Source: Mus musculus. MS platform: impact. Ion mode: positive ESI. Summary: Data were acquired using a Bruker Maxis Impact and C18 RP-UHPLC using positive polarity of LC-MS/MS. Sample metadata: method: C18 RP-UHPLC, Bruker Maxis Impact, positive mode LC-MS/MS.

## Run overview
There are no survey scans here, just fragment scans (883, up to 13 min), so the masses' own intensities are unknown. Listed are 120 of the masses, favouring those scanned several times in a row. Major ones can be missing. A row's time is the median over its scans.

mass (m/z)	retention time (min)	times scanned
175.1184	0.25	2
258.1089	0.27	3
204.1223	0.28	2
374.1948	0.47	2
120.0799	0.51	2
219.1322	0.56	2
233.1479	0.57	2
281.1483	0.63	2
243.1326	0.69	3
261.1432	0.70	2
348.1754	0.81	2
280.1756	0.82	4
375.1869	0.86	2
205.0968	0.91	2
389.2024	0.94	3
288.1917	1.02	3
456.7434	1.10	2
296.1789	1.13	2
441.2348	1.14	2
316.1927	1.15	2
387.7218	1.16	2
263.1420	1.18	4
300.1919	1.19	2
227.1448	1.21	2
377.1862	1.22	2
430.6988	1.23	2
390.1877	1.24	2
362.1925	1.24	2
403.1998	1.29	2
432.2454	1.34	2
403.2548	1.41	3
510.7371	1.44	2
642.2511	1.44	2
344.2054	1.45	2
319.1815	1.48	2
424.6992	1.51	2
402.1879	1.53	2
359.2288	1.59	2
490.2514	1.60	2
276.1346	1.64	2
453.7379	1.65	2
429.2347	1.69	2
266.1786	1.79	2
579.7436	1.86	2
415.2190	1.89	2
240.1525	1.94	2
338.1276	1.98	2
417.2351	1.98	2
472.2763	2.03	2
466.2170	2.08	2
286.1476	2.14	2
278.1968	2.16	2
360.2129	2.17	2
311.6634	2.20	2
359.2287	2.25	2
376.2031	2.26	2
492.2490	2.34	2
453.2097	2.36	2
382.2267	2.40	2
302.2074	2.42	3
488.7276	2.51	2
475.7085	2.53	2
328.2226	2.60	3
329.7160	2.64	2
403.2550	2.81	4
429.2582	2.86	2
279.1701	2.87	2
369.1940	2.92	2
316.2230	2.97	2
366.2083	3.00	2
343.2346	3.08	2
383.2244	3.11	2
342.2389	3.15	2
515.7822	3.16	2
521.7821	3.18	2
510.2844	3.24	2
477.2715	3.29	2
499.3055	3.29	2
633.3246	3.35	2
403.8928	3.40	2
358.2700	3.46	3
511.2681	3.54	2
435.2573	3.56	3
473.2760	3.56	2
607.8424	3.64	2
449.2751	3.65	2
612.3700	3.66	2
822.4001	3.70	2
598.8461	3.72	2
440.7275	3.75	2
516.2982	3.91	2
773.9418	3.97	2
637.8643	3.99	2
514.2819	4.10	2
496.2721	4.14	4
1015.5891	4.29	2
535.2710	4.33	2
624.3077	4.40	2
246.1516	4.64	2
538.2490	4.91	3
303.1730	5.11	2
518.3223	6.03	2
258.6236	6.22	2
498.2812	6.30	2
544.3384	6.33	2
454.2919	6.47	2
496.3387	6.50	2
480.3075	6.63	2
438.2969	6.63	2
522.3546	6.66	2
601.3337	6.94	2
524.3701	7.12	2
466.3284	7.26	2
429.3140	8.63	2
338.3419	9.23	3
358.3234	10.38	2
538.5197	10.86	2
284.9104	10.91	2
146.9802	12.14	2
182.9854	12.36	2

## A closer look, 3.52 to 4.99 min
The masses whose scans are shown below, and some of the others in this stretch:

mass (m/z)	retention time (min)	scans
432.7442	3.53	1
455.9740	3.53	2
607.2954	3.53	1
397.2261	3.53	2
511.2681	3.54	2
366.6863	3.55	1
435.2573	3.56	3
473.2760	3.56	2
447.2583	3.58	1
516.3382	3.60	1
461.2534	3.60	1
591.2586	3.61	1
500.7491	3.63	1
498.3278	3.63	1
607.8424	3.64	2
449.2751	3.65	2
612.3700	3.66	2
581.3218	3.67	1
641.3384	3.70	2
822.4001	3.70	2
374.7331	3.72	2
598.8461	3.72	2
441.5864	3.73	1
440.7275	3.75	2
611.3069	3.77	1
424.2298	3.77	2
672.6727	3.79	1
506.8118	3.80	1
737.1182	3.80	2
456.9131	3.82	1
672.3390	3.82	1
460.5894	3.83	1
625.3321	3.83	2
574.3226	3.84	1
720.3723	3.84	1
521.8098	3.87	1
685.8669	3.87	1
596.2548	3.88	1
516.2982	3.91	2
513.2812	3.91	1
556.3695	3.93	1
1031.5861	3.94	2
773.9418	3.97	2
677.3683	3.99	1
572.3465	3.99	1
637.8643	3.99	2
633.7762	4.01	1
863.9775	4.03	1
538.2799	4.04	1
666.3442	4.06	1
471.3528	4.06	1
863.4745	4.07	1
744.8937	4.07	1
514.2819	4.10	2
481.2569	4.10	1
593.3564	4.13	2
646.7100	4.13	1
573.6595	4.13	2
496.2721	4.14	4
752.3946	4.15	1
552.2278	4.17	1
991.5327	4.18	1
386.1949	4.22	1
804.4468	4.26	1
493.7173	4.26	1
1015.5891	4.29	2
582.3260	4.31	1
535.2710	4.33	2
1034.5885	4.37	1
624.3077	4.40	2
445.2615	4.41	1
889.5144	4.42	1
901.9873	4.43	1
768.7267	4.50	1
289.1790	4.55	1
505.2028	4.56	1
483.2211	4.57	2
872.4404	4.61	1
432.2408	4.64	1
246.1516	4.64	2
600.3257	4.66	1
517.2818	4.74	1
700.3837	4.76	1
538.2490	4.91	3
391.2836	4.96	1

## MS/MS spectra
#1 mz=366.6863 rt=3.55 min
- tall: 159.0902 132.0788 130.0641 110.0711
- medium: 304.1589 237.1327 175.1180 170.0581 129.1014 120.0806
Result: Fragments with one fitting formula: 110.0711 C5H8N3+. Commonly read as 110.0711 (histidine immonium), though other structures fit.

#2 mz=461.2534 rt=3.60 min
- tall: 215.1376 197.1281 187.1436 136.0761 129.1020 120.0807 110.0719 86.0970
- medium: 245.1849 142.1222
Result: Fragments with one fitting formula: 136.0761 C8H10NO+, 86.0970 C5H12N+. Commonly read as 136.0761 (tyrosine immonium), 86.0970 (leucine or isoleucine immonium), though other structures fit. Ranked ion formulas (unconfirmed): C27H33N4O3+, score 0.26.

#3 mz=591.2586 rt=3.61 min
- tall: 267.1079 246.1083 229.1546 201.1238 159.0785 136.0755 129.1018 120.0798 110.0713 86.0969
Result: Fragments with one fitting formula: 136.0755 C8H10NO+, 86.0969 C5H12N+. Commonly read as 136.0755 (tyrosine immonium), 86.0969 (leucine or isoleucine immonium), though other structures fit.

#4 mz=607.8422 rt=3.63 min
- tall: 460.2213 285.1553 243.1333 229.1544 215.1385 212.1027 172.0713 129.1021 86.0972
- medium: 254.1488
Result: Fragments with one fitting formula: 172.0713 C6H10N3O3+.

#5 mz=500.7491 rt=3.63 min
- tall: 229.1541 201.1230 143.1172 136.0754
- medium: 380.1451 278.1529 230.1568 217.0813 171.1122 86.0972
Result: No confident match or formula.

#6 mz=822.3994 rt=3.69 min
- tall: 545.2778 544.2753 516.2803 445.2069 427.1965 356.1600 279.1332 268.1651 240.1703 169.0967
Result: C41H56N7O11+; most likely C41H55N7O11 as [M+H]+. No structure assigned.
Peaks: 279.1332 C14H19N2O4+; 268.1651 C13H22N3O3+; 240.1703 C12H22N3O2+; 169.0967 C8H13N2O2+

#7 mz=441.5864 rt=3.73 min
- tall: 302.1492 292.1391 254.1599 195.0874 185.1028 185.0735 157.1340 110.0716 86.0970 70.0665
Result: Fragments with one fitting formula: 157.1340 C8H17N2O+, 86.0970 C5H12N+. Commonly read as 86.0970 (leucine or isoleucine immonium), though other structures fit.

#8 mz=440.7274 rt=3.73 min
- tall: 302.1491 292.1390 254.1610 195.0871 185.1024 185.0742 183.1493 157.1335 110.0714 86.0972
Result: Fragments with one fitting formula: 157.1335 C8H17N2O+.

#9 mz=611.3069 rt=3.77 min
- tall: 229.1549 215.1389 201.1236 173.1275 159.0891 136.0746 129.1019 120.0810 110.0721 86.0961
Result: Fragments with one fitting formula: 86.0961 C5H12N+. Commonly read as 86.0961 (leucine or isoleucine immonium), though other structures fit.

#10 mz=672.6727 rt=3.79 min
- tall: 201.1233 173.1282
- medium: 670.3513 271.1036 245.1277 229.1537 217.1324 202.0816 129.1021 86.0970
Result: Fragments with one fitting formula: 86.0970 C5H12N+.

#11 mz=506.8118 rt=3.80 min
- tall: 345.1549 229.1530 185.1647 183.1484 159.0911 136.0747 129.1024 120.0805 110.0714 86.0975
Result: Fragments with one fitting formula: 159.0911 C10H11N2+. Commonly read as 159.0911 (tryptophan immonium), though other structures fit.

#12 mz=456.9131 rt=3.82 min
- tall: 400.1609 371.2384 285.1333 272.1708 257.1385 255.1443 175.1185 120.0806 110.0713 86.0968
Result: Fragments with one fitting formula: 86.0968 C5H12N+. Commonly read as 86.0968 (leucine or isoleucine immonium), though other structures fit.

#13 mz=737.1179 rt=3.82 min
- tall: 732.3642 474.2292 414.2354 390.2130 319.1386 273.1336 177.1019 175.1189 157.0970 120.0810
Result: Fragments with one fitting formula: 157.0970 C7H13N2O2+.

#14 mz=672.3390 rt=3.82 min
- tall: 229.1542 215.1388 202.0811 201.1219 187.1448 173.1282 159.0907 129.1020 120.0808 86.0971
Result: Fragments with one fitting formula: 86.0971 C5H12N+. Commonly read as 86.0971 (leucine or isoleucine immonium), though other structures fit.

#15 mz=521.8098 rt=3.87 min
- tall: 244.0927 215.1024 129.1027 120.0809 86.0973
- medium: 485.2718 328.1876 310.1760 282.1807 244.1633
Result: Not annotated.

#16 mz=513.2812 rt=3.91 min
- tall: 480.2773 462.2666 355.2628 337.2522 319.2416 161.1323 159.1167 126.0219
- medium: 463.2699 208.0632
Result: Fragments with one fitting formula: 161.1323 C12H17+, 159.1167 C12H15+.

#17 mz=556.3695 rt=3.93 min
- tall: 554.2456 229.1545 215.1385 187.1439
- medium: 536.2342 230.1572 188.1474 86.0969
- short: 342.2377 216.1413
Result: C27H50N5O7+; most likely C27H49N5O7 as [M+H]+. No structure assigned. A better scan would help confirm this.
Peaks: 342.2377 C17H32N3O4+; 229.1545 C11H21N2O3+; 215.1385 C10H19N2O3+; 187.1439 C9H19N2O2+; 86.0969 C5H12N+

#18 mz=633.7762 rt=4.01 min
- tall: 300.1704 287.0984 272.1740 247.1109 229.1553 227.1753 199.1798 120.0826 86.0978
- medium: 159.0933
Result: Unknown.

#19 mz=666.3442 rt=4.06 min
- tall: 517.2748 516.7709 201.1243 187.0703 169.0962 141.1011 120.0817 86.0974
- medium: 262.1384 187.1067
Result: No confident match or formula.

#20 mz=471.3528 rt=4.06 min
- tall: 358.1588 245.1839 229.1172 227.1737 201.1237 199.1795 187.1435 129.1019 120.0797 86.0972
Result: Tentative composition C24H47N4O5+.
Peaks: 229.1172 C10H17N2O4+; 201.1237 C9H17N2O3+; 199.1795 C11H23N2O+; 187.1435 C9H19N2O2+; 86.0972 C5H12N+

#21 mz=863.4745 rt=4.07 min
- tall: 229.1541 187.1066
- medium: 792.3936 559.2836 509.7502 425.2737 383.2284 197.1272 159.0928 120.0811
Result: Not annotated.

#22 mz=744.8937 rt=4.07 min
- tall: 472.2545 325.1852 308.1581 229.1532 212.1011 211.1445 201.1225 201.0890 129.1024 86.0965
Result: Fragments with one fitting formula: 86.0965 C5H12N+. Commonly read as 86.0965 (leucine or isoleucine immonium), though other structures fit.

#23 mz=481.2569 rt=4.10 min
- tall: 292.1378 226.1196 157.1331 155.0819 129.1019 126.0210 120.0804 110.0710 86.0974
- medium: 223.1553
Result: Fragments with one fitting formula: 110.0710 C5H8N3+. Commonly read as 110.0710 (histidine immonium), though other structures fit.

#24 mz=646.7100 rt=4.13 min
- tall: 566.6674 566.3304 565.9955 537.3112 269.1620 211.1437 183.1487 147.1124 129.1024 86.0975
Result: Fragments with one fitting formula: 147.1124 C6H15N2O2+.

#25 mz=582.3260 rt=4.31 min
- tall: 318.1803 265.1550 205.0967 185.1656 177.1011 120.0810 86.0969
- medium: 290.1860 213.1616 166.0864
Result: C31H44N5O6+; most likely C31H43N5O6 as [M+H]+. No structure assigned. A better scan would help confirm this.
Chance of each structure for C31H43N5O6 [M+H]+: CCC(C)C(NC(=O)C(Cc1ccccc1)NC(=O)CN)C(=O)NC(C(=O)NC(Cc1ccccc1)C(=O)O)C(C)C (in silico) (16%); other (84%)
Peaks: 318.1803 C17H24N3O3+; 290.1860 C16H24N3O2+; 265.1550 C14H21N2O3+; 205.0967 C11H13N2O2+; 185.1656 C10H21N2O+; 166.0864 C9H12NO2+; 86.0969 C5H12N+

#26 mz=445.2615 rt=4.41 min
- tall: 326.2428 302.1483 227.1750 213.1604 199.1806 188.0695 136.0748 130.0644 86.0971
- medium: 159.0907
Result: Fragments with one fitting formula: 159.0907 C10H11N2+, 130.0644 C9H8N+, 86.0971 C5H12N+. Commonly read as 159.0907 (tryptophan immonium), 130.0644 (indole methylene), 86.0971 (leucine or isoleucine immonium), though other structures fit.

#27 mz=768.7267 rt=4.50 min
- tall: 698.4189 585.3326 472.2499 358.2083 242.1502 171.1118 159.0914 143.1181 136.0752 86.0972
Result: Fragments with one fitting formula: 159.0914 C10H11N2+, 143.1181 C7H15N2O+. Commonly read as 159.0914 (tryptophan immonium), though other structures fit.

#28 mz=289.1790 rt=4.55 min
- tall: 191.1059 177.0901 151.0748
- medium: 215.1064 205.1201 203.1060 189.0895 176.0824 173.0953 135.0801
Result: Ion formula C18H25O3+; adduct and structure open.
Peaks: 215.1064 C14H15O2+ (loss of C4H10O); 203.1060 C13H15O2+ (loss of C5H10O); 191.1059 C12H15O2+ (loss of C6H10O); 177.0901 C11H13O2+ (loss of C7H12O); 176.0824 C11H12O2+•; 173.0953 C12H13O+ (loss of C6H12O2); 151.0748 C9H11O2+ (loss of C9H14O); 135.0801 C9H11O+ (loss of C9H14O2)

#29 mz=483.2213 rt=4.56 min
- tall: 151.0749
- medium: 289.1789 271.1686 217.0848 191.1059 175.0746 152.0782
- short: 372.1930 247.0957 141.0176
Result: C24H35O10+; most likely C24H34O10 as [M+H]+. No structure assigned.
Peaks: 289.1789 C18H25O3+ (loss of C6H10O7); 271.1686 C18H23O2+; 247.0957 C14H15O4+; 217.0848 C13H13O3+; 191.1059 C12H15O2+; 175.0746 C11H11O2+; 151.0749 C9H11O2+

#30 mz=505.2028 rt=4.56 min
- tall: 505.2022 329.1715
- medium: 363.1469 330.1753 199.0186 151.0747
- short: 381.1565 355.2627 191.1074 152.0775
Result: Elutes with scan 29, and together they fit one molecule, C24H34O10, as [M+H]+ there and [M+Na]+ here. So this ion is probably C24H34NaO10+.
Peaks: 505.2022 C24H34NaO10+ (precursor); 329.1715 C18H26NaO4+ (loss of C6H8O6); 151.0747 C9H11O2+

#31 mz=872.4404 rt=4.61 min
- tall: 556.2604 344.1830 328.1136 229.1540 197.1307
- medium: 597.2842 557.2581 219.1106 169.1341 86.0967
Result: Fragments with one fitting formula: 169.1341 C9H17N2O+, 86.0967 C5H12N+. Commonly read as 86.0967 (leucine or isoleucine immonium), though other structures fit.

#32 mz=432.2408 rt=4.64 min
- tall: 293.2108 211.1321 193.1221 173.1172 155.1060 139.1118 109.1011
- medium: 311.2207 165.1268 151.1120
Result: Tentative composition C21H38NO6S+.
Peaks: 311.2207 C18H31O4+ (loss of C3H7NO2S); 293.2108 C18H29O3+ (loss of C3H9NO3S); 211.1321 C12H19O3+; 193.1221 C12H17O2+; 173.1172 C9H17O3+; 165.1268 C11H17O+; 155.1060 C9H15O2+; 151.1120 C10H15O+; 139.1118 C9H15O+; 109.1011 C8H13+

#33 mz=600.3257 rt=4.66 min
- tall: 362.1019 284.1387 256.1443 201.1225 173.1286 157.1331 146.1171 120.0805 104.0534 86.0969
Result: Fragments with one fitting formula: 86.0969 C5H12N+. Commonly read as 86.0969 (leucine or isoleucine immonium), though other structures fit.

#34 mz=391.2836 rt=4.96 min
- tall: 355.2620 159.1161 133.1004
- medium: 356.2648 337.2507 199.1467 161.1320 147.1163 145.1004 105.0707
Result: C24H39O4+; most likely C24H38O4 as [M+H]+. No structure assigned. Class: Steroids and steroid derivatives.
Chance of each structure: CC(CCC(=O)O)C1CCC2C3CC(=O)C4CC(O)CCC4(C)C3CCC12C as [M+H]+ (16%); 3beta,7beta-Dihydroxychol-5-en-24-oic Acid, CC(CCC(=O)O)C1CCC2C3C(O)C=C4CC(O)CCC4(C)C3CCC12C as [M+H]+ (6%); Muricholic acid, CC(CCC(=O)O)C1CCC2C3C(O)C(O)C4CC(O)CCC4(C)C3CCC12C as [M+H-H2O]+ (4%); 12alpha-hydroxy-3-oxo-5beta-cholan-24-oate, CC(CCC(=O)O)C1CCC2C3CCC4CC(=O)CCC4(C)C3CC(O)C12C as [M+H]+ (4%); other (70%)
Peaks: 355.2620 C24H35O2+ (loss of 2 H2O); 337.2507 C24H33O+ (loss of 3 H2O); 161.1320 C12H17+; 159.1161 C12H15+; 147.1163 C11H15+; 145.1004 C11H13+; 133.1004 C10H13+; 105.0707 C8H9+

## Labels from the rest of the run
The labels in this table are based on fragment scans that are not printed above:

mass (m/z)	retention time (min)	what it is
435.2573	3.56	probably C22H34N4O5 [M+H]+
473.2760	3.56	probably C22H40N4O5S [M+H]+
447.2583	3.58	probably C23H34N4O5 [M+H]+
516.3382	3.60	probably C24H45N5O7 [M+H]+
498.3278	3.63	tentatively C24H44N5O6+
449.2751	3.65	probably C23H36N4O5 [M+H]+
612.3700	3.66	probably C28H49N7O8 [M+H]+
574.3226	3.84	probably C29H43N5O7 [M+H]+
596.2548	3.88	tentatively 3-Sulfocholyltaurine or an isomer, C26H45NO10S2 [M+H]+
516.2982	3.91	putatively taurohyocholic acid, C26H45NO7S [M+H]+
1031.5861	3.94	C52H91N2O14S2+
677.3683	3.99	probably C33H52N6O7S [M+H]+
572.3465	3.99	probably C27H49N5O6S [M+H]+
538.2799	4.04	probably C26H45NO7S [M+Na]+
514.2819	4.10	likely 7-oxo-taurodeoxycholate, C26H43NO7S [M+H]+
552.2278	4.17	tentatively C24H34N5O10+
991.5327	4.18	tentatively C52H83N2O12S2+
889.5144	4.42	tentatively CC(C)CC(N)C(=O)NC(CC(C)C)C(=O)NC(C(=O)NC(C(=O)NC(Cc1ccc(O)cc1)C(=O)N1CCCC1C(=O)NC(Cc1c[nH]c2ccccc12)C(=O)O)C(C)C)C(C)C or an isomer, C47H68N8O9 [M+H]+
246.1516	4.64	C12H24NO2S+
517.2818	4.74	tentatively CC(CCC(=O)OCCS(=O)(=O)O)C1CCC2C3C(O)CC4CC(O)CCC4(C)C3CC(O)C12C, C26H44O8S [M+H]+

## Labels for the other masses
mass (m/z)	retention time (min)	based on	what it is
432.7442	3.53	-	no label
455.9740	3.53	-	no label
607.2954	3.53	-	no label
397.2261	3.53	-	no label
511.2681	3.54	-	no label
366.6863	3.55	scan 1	no label
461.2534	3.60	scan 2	no label
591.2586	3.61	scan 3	no label
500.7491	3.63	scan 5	no label
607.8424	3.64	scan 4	no label
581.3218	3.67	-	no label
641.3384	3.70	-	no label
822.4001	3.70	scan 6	probably C41H55N7O11 [M+H]+
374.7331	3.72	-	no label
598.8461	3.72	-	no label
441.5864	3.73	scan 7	no label
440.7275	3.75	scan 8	no label
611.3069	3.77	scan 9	no label
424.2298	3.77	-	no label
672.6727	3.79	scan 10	no label
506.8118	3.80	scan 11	no label
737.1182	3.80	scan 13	no label
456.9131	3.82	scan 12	no label
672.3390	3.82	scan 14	no label
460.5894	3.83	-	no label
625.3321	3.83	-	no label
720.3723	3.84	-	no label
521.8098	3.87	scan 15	no label
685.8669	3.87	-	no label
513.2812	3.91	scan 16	no label
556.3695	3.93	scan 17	probably C27H49N5O7 [M+H]+
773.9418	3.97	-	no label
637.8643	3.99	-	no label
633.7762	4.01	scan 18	no label
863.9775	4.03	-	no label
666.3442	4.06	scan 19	no label
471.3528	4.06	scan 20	tentatively C24H47N4O5+
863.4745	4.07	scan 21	no label
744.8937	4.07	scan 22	no label
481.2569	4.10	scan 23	no label
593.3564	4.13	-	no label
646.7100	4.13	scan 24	no label
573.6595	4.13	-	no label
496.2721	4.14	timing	probably [M+H-H2O]+ of the molecule that gives 514.2819 (likely 7-oxo-taurodeoxycholate)
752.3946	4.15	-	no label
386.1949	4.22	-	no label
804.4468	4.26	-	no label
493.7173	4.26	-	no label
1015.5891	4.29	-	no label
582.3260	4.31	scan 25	probably C31H43N5O6 [M+H]+
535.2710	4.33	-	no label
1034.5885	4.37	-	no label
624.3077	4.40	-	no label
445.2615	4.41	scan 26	no label
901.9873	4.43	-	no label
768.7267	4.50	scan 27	no label
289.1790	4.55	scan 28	C18H25O3+
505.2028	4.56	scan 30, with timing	probably [M+Na]+ of the molecule that gives 483.2211 (C24H34O10)
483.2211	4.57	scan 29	probably C24H34O10 [M+H]+
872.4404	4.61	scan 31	no label
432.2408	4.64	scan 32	tentatively C21H38NO6S+
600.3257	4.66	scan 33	no label
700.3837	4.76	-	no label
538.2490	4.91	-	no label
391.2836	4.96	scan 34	probably C24H38O4 [M+H]+

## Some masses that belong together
- At 4.10 min, 2 masses probably come from one molecule, likely 7-oxo-taurodeoxycholate (C26H43NO7S): 514.2819 [M+H]+ and 496.2721 [M+H-H2O]+.
- At 4.57 min, 2 masses probably come from one molecule, C24H34O10: 483.2211 [M+H]+ and 505.2028 [M+Na]+.